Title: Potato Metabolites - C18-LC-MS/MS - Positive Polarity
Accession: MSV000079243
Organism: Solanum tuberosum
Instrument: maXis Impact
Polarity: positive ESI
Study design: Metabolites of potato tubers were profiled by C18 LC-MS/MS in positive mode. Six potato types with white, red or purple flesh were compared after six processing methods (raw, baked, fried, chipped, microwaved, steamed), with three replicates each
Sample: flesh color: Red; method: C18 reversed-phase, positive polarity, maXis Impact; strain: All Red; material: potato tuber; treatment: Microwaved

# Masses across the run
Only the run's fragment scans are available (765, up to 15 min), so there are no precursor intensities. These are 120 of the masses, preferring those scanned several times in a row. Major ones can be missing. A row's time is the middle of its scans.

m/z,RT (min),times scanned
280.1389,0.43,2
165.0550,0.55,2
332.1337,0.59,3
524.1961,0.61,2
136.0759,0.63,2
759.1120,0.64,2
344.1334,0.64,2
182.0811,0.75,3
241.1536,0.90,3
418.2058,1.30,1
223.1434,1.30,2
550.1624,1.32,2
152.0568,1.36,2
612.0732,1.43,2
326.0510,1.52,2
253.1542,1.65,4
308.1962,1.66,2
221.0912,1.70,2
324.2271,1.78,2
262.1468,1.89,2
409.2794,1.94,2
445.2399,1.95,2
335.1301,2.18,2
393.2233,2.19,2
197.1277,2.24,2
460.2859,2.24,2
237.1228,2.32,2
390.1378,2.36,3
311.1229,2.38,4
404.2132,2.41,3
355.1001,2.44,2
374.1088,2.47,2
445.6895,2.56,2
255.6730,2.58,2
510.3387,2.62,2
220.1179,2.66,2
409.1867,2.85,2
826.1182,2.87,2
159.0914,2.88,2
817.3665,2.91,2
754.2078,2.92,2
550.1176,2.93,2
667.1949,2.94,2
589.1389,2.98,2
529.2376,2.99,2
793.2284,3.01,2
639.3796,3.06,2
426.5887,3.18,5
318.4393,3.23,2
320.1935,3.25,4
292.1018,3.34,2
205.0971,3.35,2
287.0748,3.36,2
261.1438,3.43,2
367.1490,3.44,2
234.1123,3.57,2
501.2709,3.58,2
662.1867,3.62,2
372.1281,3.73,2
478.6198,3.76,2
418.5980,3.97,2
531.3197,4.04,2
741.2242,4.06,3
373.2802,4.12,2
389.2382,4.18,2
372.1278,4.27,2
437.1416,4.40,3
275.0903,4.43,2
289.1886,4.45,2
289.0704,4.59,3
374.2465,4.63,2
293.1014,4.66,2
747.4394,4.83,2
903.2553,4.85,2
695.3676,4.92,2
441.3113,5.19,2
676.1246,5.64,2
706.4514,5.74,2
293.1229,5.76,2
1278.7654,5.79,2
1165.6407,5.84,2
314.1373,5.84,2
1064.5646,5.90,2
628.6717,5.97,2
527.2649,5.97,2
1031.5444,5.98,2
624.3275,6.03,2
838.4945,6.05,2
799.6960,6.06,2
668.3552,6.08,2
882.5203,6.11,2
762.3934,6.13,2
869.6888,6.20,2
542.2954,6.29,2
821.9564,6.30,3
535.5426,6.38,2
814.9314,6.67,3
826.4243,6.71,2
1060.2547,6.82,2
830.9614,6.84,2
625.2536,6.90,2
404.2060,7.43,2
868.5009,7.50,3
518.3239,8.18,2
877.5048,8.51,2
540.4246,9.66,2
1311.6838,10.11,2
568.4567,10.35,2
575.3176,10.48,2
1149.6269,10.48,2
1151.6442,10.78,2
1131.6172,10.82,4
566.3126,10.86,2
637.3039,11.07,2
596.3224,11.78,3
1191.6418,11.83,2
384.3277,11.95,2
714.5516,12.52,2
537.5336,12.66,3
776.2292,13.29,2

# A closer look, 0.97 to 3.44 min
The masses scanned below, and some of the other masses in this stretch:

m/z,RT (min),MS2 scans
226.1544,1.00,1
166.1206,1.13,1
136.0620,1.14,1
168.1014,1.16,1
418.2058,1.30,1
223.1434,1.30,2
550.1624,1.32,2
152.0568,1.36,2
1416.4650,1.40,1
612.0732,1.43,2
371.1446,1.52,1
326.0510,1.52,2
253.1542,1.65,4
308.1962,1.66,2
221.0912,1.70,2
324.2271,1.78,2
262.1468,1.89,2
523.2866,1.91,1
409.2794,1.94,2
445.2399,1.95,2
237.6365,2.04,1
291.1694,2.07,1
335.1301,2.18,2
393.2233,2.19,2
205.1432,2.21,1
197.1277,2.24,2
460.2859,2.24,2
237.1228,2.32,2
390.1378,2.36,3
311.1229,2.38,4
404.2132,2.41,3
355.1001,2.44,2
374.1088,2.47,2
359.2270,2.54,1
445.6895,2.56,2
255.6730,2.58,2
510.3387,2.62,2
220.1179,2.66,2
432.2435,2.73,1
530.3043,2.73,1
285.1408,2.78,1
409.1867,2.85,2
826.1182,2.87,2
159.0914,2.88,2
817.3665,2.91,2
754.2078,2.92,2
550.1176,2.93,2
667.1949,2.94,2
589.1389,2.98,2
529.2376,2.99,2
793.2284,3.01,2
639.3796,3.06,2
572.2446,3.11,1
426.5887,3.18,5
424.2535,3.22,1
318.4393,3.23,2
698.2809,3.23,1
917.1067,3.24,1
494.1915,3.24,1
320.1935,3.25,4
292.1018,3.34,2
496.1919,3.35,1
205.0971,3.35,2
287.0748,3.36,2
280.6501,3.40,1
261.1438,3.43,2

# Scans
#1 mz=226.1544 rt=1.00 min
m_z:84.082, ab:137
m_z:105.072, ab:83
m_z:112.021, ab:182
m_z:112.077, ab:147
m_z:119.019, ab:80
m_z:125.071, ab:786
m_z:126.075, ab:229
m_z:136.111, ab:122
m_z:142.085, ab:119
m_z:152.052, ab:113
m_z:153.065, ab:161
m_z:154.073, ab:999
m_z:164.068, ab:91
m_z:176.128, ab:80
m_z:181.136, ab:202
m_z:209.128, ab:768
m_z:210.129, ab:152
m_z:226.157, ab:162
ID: Ion formula probably C11H20N3O2+.
Peaks:
  84.082 C5H10N+ loss of C6H10N2O2
  112.077 C6H10NO+ loss of C5H10N2O
  125.071 C6H9N2O+ loss of C5H11NO
  136.111 C9H14N+ loss of C2H6N2O2
  142.085 C7H12NO2+ loss of C4H8N2
  153.065 C7H9N2O2+ loss of C4H11N
  181.136 C10H17N2O+ loss of CH3NO
  209.128 C11H17N2O2+ loss of NH3
  226.157 C11H20N3O2+ precursor

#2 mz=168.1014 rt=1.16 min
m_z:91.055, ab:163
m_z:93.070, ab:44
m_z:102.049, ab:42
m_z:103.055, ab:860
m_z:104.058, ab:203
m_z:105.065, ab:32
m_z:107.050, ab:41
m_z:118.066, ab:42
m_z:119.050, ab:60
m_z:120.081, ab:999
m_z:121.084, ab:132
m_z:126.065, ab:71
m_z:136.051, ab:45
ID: C9H14NO2+; most likely C9H13NO2 as [M+H]+. No structure assigned.
Peaks:
  91.055 C7H7+ loss of C2H7NO2
  93.070 C7H9+ loss of C2H5NO2
  103.055 C8H7+
  107.050 C7H7O+ loss of C2H7NO
  118.066 C8H8N+
  119.050 C8H7O+

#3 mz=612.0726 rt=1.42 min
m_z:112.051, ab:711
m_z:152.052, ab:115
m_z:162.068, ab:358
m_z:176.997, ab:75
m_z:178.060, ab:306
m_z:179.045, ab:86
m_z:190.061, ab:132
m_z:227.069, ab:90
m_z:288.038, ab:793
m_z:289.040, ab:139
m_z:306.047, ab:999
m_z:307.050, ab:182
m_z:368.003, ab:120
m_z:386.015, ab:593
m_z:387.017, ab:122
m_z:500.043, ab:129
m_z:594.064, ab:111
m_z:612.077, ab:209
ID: Ion formula C18H24N5O15P2+; adduct and structure open.
Peaks:
  178.060 C8H8N3O2+
  594.064 C18H22N5O14P2+ loss of H2O
  612.077 C18H24N5O15P2+ precursor

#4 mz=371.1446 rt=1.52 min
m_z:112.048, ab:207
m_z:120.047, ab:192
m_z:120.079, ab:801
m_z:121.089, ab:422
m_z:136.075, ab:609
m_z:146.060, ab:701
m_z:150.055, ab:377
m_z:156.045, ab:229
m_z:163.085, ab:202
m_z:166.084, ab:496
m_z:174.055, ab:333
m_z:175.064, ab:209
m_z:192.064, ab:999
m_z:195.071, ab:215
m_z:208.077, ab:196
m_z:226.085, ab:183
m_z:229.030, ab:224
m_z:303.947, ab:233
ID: Not annotated.

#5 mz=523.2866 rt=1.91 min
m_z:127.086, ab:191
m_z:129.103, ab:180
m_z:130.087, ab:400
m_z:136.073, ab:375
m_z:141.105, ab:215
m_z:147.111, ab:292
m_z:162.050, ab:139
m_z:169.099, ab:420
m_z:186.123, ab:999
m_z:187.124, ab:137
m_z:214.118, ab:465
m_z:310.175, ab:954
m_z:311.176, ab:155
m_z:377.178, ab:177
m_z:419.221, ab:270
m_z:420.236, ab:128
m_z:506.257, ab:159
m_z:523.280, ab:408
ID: C24H39N6O7+; most likely C24H38N6O7 as [M+H]+. No structure assigned. Likely class: Polypeptides.
Peaks:
  127.086 C6H11N2O+
  130.087 C6H12NO2+
  162.050 C4H8N3O4+
  169.099 C8H13N2O2+
  186.123 C8H16N3O2+
  187.124 C12H15N2+
  214.118 C9H16N3O3+
  506.257 C24H36N5O7+ loss of NH3
Possible structures for C24H38N6O7 [M+H]+ (probability):
  CC(C)C(NC(=O)C(N)CC(N)=O)C(=O)NC(Cc1ccc(O)cc1)C(=O)NC(CCCCN)C(=O)O (in silico): 0.19
  not listed: 0.81

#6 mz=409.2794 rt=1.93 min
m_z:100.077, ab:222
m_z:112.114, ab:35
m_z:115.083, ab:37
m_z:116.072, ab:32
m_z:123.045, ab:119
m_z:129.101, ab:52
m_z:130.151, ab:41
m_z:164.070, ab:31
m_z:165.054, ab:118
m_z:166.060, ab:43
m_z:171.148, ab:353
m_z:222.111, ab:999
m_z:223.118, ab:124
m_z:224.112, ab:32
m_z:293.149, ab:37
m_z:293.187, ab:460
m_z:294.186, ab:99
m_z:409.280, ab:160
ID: C21H37N4O4+; most likely C21H36N4O4 as [M+H]+. No structure assigned. Likely class: Phenols.
Peaks:
  100.077 C5H10NO+
  123.045 C7H7O2+
  165.054 C9H9O3+
  171.148 C9H19N2O+
  222.111 C12H16NO3+ loss of C9H21N3O
  223.118 C10H15N4O2+ loss of C11H22O2
  293.187 C16H25N2O3+ loss of C5H12N2O
  294.186 C20H24NO+
  409.280 C21H37N4O4+ precursor
Possible structures for C21H36N4O4 [M+H]+ (probability):
  CC(=O)NCCCNCCCCNCCCNC(=O)CCc1ccc(O)c(O)c1 (in silico): 0.20
  CC(=O)NCCCNCCCCN(CCCN)C(=O)CCc1ccc(O)c(O)c1 (in silico): 0.03
  not listed: 0.77

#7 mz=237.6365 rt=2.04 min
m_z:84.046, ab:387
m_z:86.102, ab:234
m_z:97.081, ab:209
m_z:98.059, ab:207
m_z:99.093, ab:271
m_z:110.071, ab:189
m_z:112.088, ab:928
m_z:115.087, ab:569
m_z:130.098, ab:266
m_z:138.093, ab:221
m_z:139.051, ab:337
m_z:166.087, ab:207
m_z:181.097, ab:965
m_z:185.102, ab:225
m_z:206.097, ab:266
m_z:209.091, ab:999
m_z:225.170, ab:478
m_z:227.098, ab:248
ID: Unknown.

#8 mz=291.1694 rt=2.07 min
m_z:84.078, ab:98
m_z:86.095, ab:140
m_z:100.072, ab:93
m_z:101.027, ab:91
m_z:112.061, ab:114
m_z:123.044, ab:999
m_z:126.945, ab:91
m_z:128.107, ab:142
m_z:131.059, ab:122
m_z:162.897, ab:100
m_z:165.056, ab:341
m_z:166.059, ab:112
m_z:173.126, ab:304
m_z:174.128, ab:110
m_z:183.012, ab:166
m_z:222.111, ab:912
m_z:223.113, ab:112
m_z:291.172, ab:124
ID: Tentative formulas, best first: C16H23N2O3+, score 0.51. The first would be C16H22N2O3 as [M+H]+. Under C16H23N2O3+: assigned product ions: 222.111 C12H16NO3+, 173.126 C8H17N2O2+, 165.056 C9H9O3+, 131.059 C8H7N2+, 128.107 C7H14NO+, 123.044 C7H7O2+, 86.095 C5H12N+.

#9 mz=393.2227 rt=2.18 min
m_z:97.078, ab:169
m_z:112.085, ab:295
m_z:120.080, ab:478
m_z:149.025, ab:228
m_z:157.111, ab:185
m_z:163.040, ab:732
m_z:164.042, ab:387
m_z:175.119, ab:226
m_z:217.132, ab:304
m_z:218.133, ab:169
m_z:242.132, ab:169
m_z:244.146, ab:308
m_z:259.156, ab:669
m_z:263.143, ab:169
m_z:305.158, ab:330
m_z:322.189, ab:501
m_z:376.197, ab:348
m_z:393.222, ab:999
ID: Losses from the precursor: NH3 to 376.197.

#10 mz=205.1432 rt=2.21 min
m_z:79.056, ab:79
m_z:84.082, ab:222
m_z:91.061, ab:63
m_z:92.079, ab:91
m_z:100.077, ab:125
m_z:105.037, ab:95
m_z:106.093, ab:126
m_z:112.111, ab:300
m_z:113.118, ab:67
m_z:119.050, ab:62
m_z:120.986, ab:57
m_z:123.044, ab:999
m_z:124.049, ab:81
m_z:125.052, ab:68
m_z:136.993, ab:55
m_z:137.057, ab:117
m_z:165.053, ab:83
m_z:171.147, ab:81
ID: Small ions: 112.111 C7H14N+, 84.082 C5H10N+. Often a marker: 84.082 (lysine or pipecolate immonium); isomers are possible.

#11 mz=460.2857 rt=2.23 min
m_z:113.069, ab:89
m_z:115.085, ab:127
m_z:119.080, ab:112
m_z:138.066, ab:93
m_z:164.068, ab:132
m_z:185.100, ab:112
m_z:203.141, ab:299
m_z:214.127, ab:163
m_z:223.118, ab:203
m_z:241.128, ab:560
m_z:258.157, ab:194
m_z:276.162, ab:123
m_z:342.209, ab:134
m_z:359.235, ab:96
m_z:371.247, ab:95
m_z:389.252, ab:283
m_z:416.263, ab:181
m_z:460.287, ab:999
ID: Small ions: 115.085 C5H11N2O+.

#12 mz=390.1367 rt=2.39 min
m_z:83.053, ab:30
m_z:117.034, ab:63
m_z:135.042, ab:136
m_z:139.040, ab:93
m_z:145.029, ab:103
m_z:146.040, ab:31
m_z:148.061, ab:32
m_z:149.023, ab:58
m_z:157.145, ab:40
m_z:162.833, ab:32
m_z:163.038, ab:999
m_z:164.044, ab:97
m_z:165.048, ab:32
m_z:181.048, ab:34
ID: C16H24NO10+; most likely C16H20O10 as [M+NH4]+. No structure assigned.
Peaks:
  117.034 C8H5O+
  135.042 C8H7O2+
  139.040 C7H7O3+
  145.029 C9H5O2+
  149.023 C8H5O3+
  163.038 C9H7O3+

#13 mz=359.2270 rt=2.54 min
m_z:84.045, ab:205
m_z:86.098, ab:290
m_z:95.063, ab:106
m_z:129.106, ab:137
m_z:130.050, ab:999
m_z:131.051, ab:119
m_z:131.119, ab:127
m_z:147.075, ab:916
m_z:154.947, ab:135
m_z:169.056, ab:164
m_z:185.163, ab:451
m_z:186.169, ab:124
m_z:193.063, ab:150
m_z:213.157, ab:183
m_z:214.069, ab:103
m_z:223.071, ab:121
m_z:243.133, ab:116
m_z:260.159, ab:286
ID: C16H31N4O5+; most likely C16H30N4O5 as [M+H]+. No structure assigned. Likely class: Polypeptides.
Peaks:
  84.045 C4H6NO+
  86.098 C5H12N+
  130.050 C5H8NO3+
  131.119 C6H15N2O+
  147.075 C5H11N2O3+
  185.163 C10H21N2O+ loss of C6H10N2O4
  213.157 C11H21N2O2+ loss of C5H10N2O3
  243.133 C11H19N2O4+ loss of C5H12N2O
  260.159 C11H22N3O4+ loss of C5H9NO

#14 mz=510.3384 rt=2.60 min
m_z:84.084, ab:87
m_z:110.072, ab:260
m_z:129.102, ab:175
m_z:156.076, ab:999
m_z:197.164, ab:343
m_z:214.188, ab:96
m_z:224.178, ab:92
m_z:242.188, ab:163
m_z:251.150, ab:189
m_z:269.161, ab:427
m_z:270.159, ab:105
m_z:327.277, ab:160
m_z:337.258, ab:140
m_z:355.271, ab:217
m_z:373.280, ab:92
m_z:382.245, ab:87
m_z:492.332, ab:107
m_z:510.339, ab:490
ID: C24H44N7O5+; most likely C24H43N7O5 as [M+H]+. No structure assigned. Likely class: Polypeptides.
Peaks:
  156.076 C6H10N3O2+
  197.164 C11H21N2O+
  224.178 C12H22N3O+
  251.150 C12H19N4O2+
  269.161 C12H21N4O3+
  270.159 C16H20N3O+
  492.332 C24H42N7O4+ loss of H2O
  510.339 C24H44N7O5+ precursor

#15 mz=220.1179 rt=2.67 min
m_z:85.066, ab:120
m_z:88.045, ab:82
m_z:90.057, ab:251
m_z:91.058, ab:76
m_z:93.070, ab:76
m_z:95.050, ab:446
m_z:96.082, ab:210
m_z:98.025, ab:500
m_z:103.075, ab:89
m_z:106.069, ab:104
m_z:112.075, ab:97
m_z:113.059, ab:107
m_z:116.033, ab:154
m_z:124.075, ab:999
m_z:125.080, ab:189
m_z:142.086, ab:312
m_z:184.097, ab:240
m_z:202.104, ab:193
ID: [M+H]+ of C9H17NO5: pantothenic acid, CC(C)(CO)C(O)C(=O)NCCC(=O)O.
Peaks:
  85.066 C5H9O+ loss of C4H9NO4
  90.057 C3H8NO2+ loss of C6H10O3
  93.070 C7H9+
  95.050 C6H7O+
  96.082 C6H10N+ loss of C3H8O5
  98.025 C4H4NO2+
  103.075 C5H11O2+ (*C(O)C(C)(C)CO)
  112.075 C6H10NO+ loss of C3H8O4
  113.059 C6H9O2+ loss of C3H9NO3
  116.033 C4H6NO3+ (*C(=O)NCCC(=O)O)
  124.075 C7H10NO+
  142.086 C7H12NO2+ loss of C2H6O3
  184.097 C9H14NO3+ loss of 2 H2O
Possible structures for C9H17NO5 [M+H]+ (probability):
  pantothenic acid, CC(C)(CO)C(O)C(=O)NCCC(=O)O: 0.90
  not listed: 0.10

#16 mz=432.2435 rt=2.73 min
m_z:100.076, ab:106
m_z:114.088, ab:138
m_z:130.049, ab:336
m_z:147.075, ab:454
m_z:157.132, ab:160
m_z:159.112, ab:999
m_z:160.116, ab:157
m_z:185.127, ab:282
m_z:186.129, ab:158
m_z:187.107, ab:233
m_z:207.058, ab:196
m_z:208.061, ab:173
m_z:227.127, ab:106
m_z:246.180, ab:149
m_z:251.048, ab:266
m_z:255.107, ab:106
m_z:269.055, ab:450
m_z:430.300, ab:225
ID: C18H34N5O7+; most likely C18H33N5O7 as [M+H]+. No structure assigned. A better scan would help confirm this.
Peaks:
  100.076 C5H10NO+
  130.049 C5H8NO3+
  147.075 C5H11N2O3+
  159.112 C7H15N2O2+
  185.127 C9H17N2O2+
  186.129 C13H16N+
  187.107 C8H15N2O3+
  246.180 C11H24N3O3+ loss of C7H10N2O4
  255.107 C10H15N4O4+ loss of C8H19NO3
Possible structures for C18H33N5O7 [M+H]+ (probability):
  CC(C)C(NC(=O)C(N)CO)C(=O)NC(C(=O)NC(CCC(N)=O)C(=O)O)C(C)C (in silico): 0.14
  not listed: 0.86

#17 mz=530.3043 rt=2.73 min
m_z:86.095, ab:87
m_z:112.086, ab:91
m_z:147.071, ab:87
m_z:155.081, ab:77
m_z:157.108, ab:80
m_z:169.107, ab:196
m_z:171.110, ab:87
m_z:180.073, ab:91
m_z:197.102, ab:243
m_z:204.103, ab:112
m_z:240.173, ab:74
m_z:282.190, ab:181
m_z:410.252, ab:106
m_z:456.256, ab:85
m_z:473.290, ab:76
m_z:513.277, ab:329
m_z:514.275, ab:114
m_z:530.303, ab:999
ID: Losses from the precursor: NH3 to 513.277. Small ions: 86.095 C5H12N+. Often a marker: 86.095 (leucine or isoleucine immonium); isomers are possible.

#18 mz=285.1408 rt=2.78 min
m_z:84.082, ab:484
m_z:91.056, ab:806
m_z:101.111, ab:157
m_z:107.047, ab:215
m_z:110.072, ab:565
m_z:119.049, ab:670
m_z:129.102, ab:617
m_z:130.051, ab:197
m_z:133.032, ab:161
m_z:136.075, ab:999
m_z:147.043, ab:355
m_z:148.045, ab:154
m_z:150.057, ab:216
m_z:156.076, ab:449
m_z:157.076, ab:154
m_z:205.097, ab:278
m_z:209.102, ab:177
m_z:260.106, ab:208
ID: Small ions: 84.082 C5H10N+. Often a marker: 84.082 (lysine or pipecolate immonium); isomers are possible.

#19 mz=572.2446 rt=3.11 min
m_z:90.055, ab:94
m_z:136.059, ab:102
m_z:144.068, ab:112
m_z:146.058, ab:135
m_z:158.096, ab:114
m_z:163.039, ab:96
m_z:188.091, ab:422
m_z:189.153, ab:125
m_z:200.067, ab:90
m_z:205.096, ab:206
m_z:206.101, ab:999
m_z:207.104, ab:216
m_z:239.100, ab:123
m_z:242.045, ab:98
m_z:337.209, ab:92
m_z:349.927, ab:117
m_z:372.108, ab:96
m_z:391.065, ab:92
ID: Small ions: 90.055 C3H8NO2+.

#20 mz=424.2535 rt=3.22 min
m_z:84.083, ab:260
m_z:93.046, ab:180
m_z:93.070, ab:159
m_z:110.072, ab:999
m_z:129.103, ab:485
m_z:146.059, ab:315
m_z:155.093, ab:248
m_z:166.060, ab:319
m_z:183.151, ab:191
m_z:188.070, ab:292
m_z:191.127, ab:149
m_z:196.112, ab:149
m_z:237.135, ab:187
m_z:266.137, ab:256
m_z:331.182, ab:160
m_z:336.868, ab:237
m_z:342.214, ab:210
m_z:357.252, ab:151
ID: Small ions: 93.070 C7H9+.

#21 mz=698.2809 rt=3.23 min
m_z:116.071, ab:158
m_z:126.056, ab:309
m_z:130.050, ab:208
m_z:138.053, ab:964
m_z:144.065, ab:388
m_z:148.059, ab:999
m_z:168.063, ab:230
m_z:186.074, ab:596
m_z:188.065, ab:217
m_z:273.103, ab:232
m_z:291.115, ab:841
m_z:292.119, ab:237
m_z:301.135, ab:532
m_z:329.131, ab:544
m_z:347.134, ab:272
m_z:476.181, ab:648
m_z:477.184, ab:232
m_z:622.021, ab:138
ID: Small ions: 116.071 C5H10NO2+.

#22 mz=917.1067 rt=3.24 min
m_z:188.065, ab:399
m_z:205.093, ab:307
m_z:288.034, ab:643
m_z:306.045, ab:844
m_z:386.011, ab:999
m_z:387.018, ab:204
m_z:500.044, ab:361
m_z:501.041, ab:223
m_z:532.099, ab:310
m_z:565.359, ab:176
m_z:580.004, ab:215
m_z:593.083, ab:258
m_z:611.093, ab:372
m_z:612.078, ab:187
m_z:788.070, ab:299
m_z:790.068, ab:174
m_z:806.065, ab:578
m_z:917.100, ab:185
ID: Losses from the precursor: C5H7NO3 to 788.070.

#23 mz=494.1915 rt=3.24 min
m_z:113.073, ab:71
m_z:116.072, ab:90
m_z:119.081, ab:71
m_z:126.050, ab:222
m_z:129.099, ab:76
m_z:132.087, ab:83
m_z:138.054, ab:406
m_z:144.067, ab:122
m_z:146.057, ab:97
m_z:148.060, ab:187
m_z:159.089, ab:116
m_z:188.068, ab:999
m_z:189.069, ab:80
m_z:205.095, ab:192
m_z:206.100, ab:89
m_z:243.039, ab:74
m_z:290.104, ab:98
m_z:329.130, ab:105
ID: Small ions: 116.072 C5H10NO2+, 113.073 C5H9N2O+.

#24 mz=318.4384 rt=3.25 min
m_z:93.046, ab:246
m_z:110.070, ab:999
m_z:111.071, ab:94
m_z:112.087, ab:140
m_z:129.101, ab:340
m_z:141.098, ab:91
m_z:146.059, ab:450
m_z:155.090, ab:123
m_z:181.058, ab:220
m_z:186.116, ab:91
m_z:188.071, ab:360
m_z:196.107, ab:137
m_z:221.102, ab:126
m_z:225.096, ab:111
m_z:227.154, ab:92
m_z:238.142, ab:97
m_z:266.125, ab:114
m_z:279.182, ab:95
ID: Unknown.

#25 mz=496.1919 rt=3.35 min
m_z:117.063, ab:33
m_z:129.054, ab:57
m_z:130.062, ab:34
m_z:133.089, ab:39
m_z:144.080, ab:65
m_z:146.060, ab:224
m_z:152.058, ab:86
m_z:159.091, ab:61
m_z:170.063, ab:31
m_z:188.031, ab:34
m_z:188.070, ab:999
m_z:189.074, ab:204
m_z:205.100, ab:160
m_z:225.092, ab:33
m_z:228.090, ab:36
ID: Ion formula C22H30N3O10+; adduct and structure open. Likely class: Carboxylic acids and derivatives.
Peaks:
  129.054 C6H9O3+
  144.080 C10H10N+
  146.060 C9H8NO+
  159.091 C10H11N2+
  188.070 C11H10NO2+
  205.100 C16H13+

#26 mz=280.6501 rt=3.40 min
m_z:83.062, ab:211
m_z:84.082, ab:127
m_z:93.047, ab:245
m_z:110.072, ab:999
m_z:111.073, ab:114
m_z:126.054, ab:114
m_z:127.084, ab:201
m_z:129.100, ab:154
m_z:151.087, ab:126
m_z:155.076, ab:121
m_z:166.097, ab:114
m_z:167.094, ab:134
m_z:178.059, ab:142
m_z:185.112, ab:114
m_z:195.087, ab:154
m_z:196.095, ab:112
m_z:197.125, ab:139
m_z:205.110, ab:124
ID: Not annotated.

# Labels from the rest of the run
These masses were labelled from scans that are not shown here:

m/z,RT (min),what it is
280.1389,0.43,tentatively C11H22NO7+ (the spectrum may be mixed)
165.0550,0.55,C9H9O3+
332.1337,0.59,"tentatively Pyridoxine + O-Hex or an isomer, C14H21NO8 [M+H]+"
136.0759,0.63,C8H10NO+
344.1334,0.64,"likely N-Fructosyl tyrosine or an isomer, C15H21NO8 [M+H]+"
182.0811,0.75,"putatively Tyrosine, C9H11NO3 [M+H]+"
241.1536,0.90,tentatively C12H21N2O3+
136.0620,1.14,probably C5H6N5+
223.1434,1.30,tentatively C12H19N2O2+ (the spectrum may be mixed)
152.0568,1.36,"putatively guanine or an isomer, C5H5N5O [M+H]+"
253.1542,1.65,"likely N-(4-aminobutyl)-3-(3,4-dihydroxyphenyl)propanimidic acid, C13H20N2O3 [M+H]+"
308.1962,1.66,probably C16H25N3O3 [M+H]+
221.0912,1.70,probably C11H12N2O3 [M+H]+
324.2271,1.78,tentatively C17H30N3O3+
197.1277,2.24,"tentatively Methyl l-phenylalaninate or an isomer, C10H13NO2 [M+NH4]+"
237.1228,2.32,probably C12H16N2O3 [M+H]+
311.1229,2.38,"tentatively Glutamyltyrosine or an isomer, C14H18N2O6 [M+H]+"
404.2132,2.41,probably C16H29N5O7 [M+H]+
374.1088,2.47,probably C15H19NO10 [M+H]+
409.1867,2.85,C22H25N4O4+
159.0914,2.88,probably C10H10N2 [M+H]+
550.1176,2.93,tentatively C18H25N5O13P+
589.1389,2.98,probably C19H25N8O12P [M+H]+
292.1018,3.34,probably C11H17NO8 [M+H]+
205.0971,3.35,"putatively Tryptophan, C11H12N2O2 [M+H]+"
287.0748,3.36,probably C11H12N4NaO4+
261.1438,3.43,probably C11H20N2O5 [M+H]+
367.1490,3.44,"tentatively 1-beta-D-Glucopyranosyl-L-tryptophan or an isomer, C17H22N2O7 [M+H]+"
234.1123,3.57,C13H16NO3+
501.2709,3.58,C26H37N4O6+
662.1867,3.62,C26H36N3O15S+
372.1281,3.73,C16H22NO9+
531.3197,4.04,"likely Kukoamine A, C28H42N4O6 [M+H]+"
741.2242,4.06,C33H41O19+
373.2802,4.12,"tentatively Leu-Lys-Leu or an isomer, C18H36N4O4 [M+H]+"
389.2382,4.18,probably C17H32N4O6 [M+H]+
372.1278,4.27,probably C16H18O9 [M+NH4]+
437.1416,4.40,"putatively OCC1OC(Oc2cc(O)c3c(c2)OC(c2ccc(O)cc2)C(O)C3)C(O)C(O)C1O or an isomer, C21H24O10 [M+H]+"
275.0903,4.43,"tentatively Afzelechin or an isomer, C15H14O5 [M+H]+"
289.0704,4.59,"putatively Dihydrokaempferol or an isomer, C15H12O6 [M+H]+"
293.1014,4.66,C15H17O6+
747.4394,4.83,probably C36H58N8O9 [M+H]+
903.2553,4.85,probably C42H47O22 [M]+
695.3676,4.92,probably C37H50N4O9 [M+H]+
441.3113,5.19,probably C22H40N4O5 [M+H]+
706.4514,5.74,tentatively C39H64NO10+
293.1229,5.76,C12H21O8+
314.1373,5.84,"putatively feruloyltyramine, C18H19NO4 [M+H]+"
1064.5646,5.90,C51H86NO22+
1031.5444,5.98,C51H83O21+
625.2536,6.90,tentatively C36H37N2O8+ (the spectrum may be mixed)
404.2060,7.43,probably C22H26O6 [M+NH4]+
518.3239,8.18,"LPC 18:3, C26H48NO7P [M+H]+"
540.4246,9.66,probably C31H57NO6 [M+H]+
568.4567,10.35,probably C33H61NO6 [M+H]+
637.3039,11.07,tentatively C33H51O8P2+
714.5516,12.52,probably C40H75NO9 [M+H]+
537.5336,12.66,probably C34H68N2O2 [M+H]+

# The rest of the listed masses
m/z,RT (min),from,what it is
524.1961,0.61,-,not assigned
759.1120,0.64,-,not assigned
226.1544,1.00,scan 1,tentatively C11H20N3O2+
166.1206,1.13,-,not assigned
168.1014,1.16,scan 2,probably C9H13NO2 [M+H]+
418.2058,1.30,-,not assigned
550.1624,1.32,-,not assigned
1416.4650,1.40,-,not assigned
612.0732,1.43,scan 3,C18H24N5O15P2+
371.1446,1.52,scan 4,not assigned
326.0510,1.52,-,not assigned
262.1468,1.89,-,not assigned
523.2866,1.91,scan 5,probably C24H38N6O7 [M+H]+
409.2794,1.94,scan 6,probably C21H36N4O4 [M+H]+
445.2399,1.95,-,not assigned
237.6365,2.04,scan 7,not assigned
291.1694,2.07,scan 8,not assigned
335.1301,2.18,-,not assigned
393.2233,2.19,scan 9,not assigned
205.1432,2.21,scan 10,not assigned
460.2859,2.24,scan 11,not assigned
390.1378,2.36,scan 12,probably C16H20O10 [M+NH4]+
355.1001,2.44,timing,probably [M+H-H2O]+ of the molecule that gives 390.1378 (C16H20O10)
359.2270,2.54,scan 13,probably C16H30N4O5 [M+H]+
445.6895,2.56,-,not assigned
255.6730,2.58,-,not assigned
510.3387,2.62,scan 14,probably C24H43N7O5 [M+H]+
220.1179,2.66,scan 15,"pantothenic acid, C9H17NO5 [M+H]+"
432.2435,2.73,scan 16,probably C18H33N5O7 [M+H]+
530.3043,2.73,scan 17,not assigned
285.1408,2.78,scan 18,not assigned
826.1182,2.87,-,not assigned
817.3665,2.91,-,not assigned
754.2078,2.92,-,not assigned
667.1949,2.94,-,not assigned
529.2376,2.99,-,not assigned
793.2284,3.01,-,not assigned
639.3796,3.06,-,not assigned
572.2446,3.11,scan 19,not assigned
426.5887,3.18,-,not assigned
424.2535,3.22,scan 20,not assigned
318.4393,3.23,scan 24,not assigned
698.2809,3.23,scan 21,not assigned
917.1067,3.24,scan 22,not assigned
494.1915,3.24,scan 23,not assigned
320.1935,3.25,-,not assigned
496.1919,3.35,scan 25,C22H30N3O10+
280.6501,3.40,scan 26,not assigned
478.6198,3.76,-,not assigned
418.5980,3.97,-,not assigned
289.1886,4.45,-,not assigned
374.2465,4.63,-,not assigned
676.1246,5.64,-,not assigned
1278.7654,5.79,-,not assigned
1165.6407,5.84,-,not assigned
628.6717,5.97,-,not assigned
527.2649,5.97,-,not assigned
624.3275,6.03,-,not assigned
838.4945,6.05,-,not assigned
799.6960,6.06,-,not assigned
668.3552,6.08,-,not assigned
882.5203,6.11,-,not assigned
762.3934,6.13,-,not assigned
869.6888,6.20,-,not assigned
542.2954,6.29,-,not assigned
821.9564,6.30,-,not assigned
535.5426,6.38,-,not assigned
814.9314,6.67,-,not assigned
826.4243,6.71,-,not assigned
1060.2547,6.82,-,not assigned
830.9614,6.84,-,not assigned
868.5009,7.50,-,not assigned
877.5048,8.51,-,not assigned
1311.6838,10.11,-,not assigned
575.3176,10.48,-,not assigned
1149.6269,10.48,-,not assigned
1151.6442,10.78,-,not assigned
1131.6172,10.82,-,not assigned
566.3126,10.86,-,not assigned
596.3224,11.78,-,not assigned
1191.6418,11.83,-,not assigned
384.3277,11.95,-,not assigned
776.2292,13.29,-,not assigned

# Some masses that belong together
- At 2.36 min, 2 masses probably come from one molecule, C16H20O10: 390.1378 [M+NH4]+ and 355.1001 [M+H-H2O]+.